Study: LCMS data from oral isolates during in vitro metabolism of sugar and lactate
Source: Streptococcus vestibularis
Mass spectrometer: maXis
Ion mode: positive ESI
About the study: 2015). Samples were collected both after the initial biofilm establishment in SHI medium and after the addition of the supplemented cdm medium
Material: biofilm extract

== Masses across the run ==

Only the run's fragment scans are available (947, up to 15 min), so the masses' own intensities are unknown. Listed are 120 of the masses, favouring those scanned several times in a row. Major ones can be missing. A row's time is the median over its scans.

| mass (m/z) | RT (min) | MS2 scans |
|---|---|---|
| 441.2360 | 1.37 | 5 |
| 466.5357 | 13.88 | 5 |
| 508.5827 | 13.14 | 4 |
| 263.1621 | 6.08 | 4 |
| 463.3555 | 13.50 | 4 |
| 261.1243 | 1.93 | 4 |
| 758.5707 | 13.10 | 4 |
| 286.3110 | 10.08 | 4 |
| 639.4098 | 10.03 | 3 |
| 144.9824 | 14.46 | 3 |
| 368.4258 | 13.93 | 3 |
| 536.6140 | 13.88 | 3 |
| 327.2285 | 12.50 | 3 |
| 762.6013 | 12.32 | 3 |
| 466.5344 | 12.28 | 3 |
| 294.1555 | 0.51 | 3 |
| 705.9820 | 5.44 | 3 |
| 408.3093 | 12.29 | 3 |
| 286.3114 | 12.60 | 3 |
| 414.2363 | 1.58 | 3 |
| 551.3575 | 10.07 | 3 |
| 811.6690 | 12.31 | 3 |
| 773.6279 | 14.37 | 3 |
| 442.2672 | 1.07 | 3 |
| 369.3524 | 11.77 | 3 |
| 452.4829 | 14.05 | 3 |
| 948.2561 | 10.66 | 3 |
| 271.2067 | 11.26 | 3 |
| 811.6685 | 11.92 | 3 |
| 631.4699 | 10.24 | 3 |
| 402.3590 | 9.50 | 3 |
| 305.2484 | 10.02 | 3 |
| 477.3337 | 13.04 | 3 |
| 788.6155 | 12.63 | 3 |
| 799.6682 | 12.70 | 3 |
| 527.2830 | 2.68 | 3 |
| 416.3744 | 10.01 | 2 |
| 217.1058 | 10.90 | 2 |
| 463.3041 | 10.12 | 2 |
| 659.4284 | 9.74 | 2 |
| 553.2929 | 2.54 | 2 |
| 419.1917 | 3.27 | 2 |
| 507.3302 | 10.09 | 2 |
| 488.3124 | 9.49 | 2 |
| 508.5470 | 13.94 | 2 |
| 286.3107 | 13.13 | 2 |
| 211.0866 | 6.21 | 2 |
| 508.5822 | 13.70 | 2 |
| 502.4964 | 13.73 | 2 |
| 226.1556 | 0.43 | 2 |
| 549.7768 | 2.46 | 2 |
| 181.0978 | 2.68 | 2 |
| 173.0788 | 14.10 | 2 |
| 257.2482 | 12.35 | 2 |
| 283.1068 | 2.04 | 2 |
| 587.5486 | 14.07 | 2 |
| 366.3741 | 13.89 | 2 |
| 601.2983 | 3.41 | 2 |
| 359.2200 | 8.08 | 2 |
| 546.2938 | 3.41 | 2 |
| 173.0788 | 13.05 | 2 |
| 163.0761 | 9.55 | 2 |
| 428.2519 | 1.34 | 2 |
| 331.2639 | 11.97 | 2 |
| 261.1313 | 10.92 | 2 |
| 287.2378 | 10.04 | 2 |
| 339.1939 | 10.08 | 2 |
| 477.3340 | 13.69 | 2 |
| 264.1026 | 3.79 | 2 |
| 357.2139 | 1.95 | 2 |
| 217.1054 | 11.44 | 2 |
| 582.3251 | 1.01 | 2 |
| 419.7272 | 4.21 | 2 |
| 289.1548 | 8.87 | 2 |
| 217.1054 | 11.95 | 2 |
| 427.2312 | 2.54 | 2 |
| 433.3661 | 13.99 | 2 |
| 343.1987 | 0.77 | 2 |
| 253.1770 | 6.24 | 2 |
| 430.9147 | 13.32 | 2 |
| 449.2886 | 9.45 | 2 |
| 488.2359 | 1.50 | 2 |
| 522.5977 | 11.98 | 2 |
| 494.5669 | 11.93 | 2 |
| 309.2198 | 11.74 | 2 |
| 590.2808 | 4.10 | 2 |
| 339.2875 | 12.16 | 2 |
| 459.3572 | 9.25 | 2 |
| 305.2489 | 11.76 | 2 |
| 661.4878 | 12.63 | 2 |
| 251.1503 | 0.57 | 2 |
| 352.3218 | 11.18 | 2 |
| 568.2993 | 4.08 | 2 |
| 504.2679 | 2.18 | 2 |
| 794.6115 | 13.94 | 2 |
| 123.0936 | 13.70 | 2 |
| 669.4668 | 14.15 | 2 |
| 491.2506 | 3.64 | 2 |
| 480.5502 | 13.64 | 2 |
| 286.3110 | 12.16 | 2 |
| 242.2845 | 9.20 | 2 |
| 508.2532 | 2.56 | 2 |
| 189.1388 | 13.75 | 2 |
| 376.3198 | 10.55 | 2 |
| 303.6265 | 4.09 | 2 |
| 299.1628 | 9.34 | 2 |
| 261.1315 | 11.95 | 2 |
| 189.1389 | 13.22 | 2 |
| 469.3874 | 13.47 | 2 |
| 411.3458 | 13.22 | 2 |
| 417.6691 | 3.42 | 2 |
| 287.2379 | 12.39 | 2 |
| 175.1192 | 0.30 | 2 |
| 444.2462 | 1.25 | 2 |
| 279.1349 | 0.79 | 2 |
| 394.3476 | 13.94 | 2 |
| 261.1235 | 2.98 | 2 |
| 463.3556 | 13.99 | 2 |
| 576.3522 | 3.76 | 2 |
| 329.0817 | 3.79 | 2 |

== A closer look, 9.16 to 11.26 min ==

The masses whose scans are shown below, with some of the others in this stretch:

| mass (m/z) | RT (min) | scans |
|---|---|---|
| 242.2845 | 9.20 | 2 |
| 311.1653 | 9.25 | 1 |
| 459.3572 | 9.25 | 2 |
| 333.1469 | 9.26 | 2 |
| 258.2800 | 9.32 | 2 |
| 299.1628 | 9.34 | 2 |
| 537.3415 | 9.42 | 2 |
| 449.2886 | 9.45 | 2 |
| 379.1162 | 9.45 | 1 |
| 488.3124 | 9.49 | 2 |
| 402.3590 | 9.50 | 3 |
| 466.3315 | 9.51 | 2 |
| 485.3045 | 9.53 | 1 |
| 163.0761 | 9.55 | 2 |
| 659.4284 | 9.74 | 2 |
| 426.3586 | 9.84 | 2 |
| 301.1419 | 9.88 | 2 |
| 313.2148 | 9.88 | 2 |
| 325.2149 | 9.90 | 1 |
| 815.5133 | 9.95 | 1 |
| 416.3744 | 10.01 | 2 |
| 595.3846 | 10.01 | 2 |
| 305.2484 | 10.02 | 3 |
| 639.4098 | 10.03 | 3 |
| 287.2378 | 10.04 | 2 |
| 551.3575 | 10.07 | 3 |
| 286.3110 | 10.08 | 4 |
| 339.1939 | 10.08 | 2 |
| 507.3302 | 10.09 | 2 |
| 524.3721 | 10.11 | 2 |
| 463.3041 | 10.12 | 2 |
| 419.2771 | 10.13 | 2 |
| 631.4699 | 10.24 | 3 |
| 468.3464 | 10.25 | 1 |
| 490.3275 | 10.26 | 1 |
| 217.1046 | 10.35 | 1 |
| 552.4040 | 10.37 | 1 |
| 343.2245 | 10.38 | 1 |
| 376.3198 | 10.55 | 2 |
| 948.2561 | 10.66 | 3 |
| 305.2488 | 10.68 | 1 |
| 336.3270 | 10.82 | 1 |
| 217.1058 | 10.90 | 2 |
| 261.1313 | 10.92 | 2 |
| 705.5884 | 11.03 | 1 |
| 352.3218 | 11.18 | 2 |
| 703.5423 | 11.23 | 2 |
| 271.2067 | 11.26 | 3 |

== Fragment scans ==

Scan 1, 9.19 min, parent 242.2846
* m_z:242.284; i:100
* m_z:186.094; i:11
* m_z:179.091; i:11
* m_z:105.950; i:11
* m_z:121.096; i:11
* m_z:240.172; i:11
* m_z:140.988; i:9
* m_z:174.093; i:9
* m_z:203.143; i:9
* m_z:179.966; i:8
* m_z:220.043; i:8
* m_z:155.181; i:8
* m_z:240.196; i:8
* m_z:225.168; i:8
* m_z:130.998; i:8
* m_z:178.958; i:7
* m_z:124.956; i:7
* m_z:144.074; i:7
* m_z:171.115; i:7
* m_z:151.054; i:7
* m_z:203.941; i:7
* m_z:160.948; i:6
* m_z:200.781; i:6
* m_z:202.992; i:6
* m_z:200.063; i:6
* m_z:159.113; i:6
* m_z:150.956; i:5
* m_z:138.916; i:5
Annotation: Tentative composition C16H36N+.

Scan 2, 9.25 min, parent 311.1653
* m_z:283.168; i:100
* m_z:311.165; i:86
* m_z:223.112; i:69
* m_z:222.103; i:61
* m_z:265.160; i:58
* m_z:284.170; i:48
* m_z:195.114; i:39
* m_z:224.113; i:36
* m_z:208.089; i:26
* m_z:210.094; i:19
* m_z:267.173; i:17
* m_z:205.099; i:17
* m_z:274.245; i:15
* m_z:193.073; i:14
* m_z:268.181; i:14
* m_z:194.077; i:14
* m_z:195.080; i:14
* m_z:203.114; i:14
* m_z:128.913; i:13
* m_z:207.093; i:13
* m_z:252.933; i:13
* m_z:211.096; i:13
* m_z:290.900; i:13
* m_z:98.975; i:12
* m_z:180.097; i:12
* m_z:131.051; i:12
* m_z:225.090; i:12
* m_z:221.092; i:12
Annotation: Ion formula C20H23O3+; adduct and structure open.
Peaks:
131.051 = C9H7O+
195.080 = C14H11O+
195.114 = C15H15+
205.099 = C16H13+
223.112 = C16H15O+ loss of C4H8O2
225.090 = C15H13O2+ loss of C5H10O
265.160 = C19H21O+ loss of CH2O2
267.173 = C19H23O+ loss of CO2
283.168 = C19H23O2+ loss of CO
311.165 = precursor

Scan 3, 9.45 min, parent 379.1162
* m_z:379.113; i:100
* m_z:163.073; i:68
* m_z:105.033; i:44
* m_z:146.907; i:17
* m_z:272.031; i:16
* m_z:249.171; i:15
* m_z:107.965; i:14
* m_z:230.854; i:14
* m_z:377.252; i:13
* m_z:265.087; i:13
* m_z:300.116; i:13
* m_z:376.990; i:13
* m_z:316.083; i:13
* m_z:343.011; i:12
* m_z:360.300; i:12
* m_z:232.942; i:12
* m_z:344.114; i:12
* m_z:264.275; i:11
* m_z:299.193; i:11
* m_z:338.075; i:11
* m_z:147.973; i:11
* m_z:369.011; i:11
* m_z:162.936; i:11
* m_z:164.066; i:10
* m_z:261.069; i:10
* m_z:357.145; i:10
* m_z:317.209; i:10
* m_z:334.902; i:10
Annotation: Tentative composition C20H20NaO6+.

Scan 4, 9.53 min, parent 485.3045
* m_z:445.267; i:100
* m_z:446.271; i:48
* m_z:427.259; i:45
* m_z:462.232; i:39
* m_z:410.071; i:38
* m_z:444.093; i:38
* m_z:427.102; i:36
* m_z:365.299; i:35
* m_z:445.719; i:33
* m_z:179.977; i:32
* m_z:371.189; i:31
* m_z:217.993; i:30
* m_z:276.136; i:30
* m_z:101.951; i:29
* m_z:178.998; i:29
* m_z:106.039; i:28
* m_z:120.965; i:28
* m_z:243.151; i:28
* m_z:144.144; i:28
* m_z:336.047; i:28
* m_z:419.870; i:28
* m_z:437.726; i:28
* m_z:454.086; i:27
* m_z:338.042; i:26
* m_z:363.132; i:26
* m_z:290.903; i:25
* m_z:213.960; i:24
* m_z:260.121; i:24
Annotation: Tentative composition C24H47NaO6P+. This ion alone may not settle the call. Much of the strong signal is not assigned to this ion.

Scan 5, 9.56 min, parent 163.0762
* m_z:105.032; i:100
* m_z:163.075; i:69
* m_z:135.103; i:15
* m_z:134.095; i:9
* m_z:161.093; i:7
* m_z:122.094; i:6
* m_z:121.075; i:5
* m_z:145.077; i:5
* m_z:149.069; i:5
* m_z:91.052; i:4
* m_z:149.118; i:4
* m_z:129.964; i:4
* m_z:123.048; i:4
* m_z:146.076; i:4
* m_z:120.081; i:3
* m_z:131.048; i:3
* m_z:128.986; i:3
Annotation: Likely formula C10H10O2 ([M+H]+, ion C10H11O2+).
Structure candidates for C10H10O2 [M+H]+, most likely first:
5-ethoxy-2-benzofuran, CCOc1ccc2cocc2c1: 17%
Benzoylacetone, CC(=O)CC(=O)c1ccccc1: 16%
Allyl benzoate, C=CCOC(=O)c1ccccc1: 14%
none of these: 53%
Peaks:
105.032 = C7H5O+ loss of C3H6O
163.075 = precursor

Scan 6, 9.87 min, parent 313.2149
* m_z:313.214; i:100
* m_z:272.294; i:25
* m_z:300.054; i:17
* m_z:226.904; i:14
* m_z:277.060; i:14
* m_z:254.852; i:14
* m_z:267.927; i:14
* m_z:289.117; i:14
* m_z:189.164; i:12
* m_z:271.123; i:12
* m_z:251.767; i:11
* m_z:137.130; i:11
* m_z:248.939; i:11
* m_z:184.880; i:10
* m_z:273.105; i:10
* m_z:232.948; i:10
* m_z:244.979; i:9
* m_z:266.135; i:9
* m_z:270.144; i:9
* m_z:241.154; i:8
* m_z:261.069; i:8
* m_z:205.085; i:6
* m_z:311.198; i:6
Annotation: Tentative composition C19H30NaO2+. This ion alone may not settle the call. Much of the strong signal is not assigned to this ion.

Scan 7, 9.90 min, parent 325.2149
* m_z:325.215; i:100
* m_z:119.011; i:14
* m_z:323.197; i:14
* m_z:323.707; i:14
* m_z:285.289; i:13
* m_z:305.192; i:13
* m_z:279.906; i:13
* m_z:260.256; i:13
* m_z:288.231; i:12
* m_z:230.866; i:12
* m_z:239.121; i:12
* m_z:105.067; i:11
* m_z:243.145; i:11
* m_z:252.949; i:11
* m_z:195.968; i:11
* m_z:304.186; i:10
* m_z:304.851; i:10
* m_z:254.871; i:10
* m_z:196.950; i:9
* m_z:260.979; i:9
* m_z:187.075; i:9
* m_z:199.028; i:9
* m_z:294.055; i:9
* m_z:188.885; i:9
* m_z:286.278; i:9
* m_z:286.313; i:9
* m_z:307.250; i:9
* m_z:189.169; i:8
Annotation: Tentative composition C20H30NaO2+. This ion alone may not settle the call.

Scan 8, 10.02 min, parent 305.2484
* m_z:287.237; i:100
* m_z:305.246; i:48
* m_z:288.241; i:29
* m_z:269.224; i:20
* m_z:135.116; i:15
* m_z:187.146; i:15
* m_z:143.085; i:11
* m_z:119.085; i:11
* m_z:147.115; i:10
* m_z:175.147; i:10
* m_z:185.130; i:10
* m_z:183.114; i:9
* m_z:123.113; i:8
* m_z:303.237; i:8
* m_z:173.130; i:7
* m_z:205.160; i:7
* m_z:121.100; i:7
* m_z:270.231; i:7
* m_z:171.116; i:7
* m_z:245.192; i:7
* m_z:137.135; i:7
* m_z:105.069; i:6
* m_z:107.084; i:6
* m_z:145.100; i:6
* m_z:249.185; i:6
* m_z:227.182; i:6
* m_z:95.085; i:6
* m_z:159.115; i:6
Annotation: Ion formula C20H33O2+; adduct and structure open.
Structure candidates for C20H32O2 [M+H]+, most likely first:
mestanolone, CC12CCC(=O)CC1CCC1C2CCC2(C)C1CCC2(C)O: 10%
none of these: 90%
Peaks:
95.085 = C7H11+
105.069 = C8H9+
107.084 = C8H11+
119.085 = C9H11+
121.100 = C9H13+
135.116 = C10H15+
143.085 = C11H11+
145.100 = C11H13+
147.115 = C11H15+
159.115 = C12H15+
175.147 = C13H19+
187.146 = C14H19+
205.160 = C14H21O+
227.182 = C17H23+
245.192 = C17H25O+ loss of C3H8O
249.185 = C16H25O2+ loss of C4H8
269.224 = C20H29+ loss of 2 H2O
287.237 = C20H31O+ loss of H2O
305.246 = precursor

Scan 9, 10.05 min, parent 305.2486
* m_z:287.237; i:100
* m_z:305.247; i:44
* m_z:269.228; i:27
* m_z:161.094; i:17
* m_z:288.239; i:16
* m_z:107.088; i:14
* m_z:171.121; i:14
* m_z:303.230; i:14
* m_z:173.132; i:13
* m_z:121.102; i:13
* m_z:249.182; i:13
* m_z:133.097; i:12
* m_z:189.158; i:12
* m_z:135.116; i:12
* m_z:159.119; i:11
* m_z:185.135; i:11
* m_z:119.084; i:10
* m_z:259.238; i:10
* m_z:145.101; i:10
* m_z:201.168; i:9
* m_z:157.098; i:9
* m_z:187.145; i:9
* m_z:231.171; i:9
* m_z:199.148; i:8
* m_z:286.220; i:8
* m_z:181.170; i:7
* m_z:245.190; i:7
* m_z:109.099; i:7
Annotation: Ion formula C20H33O2+; adduct and structure open.
Peaks:
109.099 = C8H13+
119.084 = C9H11+
121.102 = C9H13+
135.116 = C10H15+
145.101 = C11H13+
173.132 = C13H17+
231.171 = C16H23O+ loss of C4H10O
245.190 = C17H25O+ loss of C3H8O
249.182 = C16H25O2+ loss of C4H8
259.238 = C19H31+ loss of CH2O2
269.228 = C20H29+ loss of 2 H2O
287.237 = C20H31O+ loss of H2O
305.247 = precursor

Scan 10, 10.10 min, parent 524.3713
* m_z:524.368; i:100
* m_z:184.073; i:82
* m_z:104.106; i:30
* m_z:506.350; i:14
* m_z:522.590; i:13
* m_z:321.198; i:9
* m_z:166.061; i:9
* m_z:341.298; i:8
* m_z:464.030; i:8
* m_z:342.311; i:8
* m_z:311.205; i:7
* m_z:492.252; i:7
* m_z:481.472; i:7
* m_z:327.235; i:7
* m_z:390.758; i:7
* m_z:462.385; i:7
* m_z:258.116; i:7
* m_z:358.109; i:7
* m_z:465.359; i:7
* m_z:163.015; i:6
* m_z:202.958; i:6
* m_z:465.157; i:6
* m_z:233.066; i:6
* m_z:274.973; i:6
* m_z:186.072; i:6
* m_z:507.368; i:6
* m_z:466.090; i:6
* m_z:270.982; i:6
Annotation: lysophosphatidylcholine; LPC 18:0; C26H54NO7P; [M+H]+.
Peaks:
104.106 = C5H14NO+
163.015 = C5H8O4P+
166.061 = C5H13NO3P+
184.073 = C5H15NO4P+
524.368 = precursor

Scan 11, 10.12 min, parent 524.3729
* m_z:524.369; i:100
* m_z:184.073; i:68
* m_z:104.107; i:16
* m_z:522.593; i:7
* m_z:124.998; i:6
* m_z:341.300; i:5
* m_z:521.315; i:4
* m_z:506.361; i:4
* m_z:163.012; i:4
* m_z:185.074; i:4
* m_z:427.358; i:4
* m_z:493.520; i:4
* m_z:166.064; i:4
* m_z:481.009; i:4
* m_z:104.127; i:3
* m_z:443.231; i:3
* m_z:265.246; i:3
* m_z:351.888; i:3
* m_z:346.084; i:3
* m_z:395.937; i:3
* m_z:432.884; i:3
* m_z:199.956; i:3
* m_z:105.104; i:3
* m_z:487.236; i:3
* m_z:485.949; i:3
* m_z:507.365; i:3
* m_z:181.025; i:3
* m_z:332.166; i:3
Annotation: LPC 18:0, C26H54NO7P, [M+H]+; lysophosphatidylcholine by its class-specific fragments.
Peaks:
104.107 = C5H14NO+
124.998 = C2H6O4P+
181.025 = C5H10O5P+
506.361 = C26H53NO6P+ loss of H2O
524.369 = precursor

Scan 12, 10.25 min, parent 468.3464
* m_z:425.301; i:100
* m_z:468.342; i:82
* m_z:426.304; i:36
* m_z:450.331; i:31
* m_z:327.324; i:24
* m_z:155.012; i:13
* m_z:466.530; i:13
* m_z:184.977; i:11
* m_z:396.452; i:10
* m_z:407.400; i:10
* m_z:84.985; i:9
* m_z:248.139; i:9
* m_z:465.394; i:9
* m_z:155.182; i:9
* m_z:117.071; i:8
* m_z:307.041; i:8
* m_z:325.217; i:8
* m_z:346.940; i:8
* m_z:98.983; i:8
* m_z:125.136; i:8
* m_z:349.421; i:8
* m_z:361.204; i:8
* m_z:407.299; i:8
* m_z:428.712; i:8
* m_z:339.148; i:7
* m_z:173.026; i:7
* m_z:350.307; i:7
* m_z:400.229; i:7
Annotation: Probably LPE O-18:0, C23H50NO6P, as [M+H]+. A better scan would help confirm this.
Peaks:
98.983 = H4O4P+
117.071 = C9H9+
248.139 = C11H23NO3P+
325.217 = C15H34O5P+
327.324 = C21H43O2+
350.307 = C22H40NO2+
425.301 = C21H46O6P+ loss of C2H5N
450.331 = C23H49NO5P+ loss of H2O
468.342 = precursor

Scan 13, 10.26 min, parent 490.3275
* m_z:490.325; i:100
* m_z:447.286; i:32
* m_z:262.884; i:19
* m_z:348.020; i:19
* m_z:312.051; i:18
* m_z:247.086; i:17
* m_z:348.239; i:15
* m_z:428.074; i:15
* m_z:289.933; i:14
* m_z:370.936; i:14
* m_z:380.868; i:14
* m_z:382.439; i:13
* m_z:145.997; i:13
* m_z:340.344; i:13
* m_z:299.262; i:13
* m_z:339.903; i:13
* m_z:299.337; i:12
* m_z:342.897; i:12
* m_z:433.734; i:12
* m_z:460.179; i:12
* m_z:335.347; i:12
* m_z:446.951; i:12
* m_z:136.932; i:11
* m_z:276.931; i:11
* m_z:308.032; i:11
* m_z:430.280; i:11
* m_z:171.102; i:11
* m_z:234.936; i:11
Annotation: Comes out with scan 12, and the two masses fit one molecule, C23H50NO6P, as [M+H]+ there and [M+Na]+ here. The ion is then C23H50NNaO6P+.

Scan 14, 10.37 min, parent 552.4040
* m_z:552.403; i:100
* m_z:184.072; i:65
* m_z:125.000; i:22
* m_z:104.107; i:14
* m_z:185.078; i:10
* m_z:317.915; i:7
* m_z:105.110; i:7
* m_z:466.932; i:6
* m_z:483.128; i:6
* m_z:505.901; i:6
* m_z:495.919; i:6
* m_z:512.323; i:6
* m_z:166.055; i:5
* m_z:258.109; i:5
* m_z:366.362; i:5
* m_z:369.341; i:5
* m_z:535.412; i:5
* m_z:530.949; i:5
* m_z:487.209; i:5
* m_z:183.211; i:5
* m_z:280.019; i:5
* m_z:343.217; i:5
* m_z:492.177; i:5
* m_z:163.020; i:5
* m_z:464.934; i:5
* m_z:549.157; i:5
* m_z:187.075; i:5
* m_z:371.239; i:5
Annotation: lysophosphatidylcholine; LPC 20:0; C28H58NO7P; [M+H]+.
Peaks:
104.107 = C5H14NO+
125.000 = C2H6O4P+
183.211 = C13H27+
184.072 = C5H15NO4P+
187.075 = C12H11O2+
552.403 = precursor

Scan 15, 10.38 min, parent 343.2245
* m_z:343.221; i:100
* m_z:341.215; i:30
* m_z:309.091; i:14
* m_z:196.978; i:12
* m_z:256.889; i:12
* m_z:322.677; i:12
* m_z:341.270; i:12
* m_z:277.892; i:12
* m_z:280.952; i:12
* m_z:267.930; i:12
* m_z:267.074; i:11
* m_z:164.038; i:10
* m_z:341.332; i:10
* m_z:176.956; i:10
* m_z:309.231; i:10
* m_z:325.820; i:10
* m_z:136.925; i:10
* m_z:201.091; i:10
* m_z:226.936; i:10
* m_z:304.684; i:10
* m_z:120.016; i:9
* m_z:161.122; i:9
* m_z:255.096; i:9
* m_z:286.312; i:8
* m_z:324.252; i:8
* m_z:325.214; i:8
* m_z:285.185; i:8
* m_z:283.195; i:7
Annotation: Tentative composition C20H32NaO3+. This ion alone may not settle the call. Much of the strong signal is not assigned to this ion.

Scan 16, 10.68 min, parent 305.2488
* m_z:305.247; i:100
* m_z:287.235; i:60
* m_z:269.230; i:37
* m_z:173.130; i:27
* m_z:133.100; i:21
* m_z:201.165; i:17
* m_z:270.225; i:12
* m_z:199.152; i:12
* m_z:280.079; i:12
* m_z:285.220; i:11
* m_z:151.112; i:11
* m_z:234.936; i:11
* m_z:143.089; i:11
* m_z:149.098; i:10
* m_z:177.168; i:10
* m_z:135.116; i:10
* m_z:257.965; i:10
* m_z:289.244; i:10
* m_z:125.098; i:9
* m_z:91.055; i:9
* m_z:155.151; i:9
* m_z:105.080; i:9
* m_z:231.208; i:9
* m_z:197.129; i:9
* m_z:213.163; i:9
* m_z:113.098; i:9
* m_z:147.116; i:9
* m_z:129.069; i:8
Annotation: Ion formula C20H33O2+; adduct and structure open.

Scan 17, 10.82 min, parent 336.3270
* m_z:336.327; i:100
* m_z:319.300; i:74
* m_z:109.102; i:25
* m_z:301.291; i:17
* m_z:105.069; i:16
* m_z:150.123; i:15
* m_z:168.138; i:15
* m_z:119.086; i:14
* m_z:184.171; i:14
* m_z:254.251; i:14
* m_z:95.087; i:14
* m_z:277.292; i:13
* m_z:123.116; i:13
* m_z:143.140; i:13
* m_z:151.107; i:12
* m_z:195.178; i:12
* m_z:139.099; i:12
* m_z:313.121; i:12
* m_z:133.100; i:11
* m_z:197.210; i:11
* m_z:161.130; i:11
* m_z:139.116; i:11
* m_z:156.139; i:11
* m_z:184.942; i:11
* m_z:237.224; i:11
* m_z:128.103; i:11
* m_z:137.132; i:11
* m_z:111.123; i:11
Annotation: Tentative composition C22H42NO+.
Peaks:
105.069 = C8H9+
109.102 = C8H13+
119.086 = C9H11+
123.116 = C9H15+
133.100 = C10H13+
137.132 = C10H17+
156.139 = C9H18NO+
168.138 = C10H18NO+
184.171 = C11H22NO+
277.292 = C20H37+ loss of C2H5NO
301.291 = C22H37+ loss of H2O + NH3
319.300 = C22H39O+ loss of NH3
336.327 = precursor

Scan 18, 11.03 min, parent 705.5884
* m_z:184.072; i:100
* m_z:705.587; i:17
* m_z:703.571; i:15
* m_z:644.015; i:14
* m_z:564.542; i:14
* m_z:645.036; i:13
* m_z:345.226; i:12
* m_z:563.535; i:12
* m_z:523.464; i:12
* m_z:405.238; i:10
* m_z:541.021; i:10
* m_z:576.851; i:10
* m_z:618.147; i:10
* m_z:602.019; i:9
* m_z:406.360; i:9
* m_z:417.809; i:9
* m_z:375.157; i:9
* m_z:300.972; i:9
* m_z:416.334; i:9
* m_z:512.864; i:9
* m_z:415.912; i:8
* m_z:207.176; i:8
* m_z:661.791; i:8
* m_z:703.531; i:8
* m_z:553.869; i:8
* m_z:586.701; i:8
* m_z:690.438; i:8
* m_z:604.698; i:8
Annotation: Tentatively the lipid SM 34:0;O2 (C39H81N2O6P, [M+H]+).
Peaks:
184.072 = C5H15NO4P+
207.176 = C14H23O+
523.464 = C28H64N2O4P+
705.587 = precursor

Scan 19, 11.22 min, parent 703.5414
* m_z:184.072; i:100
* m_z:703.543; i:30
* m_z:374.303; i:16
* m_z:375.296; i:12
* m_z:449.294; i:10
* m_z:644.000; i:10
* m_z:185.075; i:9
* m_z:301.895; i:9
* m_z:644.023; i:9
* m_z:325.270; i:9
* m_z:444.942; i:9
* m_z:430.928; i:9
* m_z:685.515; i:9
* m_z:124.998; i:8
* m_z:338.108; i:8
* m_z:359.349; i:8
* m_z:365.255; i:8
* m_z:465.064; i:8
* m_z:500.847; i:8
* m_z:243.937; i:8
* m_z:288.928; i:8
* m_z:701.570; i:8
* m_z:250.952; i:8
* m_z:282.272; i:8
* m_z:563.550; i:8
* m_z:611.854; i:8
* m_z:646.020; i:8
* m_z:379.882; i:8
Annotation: Tentative composition C38H76N2O7P+.
Peaks:
184.072 = C5H15NO4P+
325.270 = C20H37O3+
359.349 = C22H47O3+
374.303 = C24H40NO2+
563.550 = C36H71N2O2+
703.543 = precursor

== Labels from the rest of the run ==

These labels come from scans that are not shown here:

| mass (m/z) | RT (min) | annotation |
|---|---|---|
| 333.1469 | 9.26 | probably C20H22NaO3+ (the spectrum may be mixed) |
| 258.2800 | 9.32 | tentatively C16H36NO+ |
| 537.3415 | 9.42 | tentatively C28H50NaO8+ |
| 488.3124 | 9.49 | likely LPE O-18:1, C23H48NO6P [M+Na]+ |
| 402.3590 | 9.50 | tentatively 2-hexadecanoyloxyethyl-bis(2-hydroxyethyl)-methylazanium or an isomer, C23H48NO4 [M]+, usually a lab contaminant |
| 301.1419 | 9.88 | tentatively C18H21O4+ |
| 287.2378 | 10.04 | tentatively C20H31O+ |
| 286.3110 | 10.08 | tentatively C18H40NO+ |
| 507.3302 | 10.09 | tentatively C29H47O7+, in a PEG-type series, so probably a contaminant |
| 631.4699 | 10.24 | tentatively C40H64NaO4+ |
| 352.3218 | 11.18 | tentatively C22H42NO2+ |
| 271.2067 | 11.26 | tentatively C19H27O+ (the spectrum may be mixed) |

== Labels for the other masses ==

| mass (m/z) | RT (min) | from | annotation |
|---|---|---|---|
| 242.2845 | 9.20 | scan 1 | tentatively C16H36N+ |
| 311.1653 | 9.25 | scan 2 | C20H23O3+ |
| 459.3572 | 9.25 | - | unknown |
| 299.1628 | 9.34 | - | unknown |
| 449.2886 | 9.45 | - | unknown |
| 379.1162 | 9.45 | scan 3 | tentatively C20H20NaO6+ |
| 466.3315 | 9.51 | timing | probably [M+H]+ of the molecule that gives 488.3124 (likely LPE O-18:1) |
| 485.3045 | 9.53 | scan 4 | tentatively C24H47NaO6P+ (the spectrum may be mixed) |
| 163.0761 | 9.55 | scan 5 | probably C10H10O2 [M+H]+ |
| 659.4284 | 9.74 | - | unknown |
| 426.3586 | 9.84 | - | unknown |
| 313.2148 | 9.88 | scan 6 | tentatively C19H30NaO2+ (the spectrum may be mixed) |
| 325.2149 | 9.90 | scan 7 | tentatively C20H30NaO2+ |
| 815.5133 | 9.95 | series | likely a PEG-type polymer or detergent, in a series with steps of C2H4O |
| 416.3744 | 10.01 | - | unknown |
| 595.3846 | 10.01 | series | likely a PEG-type polymer or detergent, in a series with steps of C2H4O |
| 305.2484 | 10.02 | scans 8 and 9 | C20H33O2+ |
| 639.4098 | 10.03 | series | likely a PEG-type polymer or detergent, in a series with steps of C2H4O |
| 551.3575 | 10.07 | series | likely a PEG-type polymer or detergent, in a series with steps of C2H4O |
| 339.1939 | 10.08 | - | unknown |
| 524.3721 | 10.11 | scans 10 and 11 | LPC 18:0, C26H54NO7P [M+H]+ |
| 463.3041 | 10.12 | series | likely a PEG-type polymer or detergent, in a series with steps of C2H4O |
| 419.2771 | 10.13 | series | likely a PEG-type polymer or detergent, in a series with steps of C2H4O |
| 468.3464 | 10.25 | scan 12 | likely LPE O-18:0, C23H50NO6P [M+H]+ |
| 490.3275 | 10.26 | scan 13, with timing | probably [M+Na]+ of the molecule that gives 468.3464 (likely LPE O-18:0) |
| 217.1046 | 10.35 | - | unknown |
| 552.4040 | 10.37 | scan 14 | LPC 20:0, C28H58NO7P [M+H]+ |
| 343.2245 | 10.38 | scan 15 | tentatively C20H32NaO3+ (the spectrum may be mixed) |
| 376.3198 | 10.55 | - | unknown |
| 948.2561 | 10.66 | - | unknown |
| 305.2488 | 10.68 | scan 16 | probably C20H33O2+ |
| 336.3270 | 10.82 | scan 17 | tentatively C22H42NO+ |
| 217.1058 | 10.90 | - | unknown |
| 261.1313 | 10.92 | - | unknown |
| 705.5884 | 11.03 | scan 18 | tentatively SM 34:0;O2, C39H81N2O6P [M+H]+ |
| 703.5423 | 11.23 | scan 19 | tentatively C38H76N2O7P+ |

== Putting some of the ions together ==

- At 9.49 min, 2 masses probably come from one molecule, likely LPE O-18:1 (C23H48NO6P): 488.3124 [M+Na]+ and 466.3315 [M+H]+.
- At 10.25 min, 2 masses probably come from one molecule, likely LPE O-18:0 (C23H50NO6P): 468.3464 [M+H]+ and 490.3275 [M+Na]+.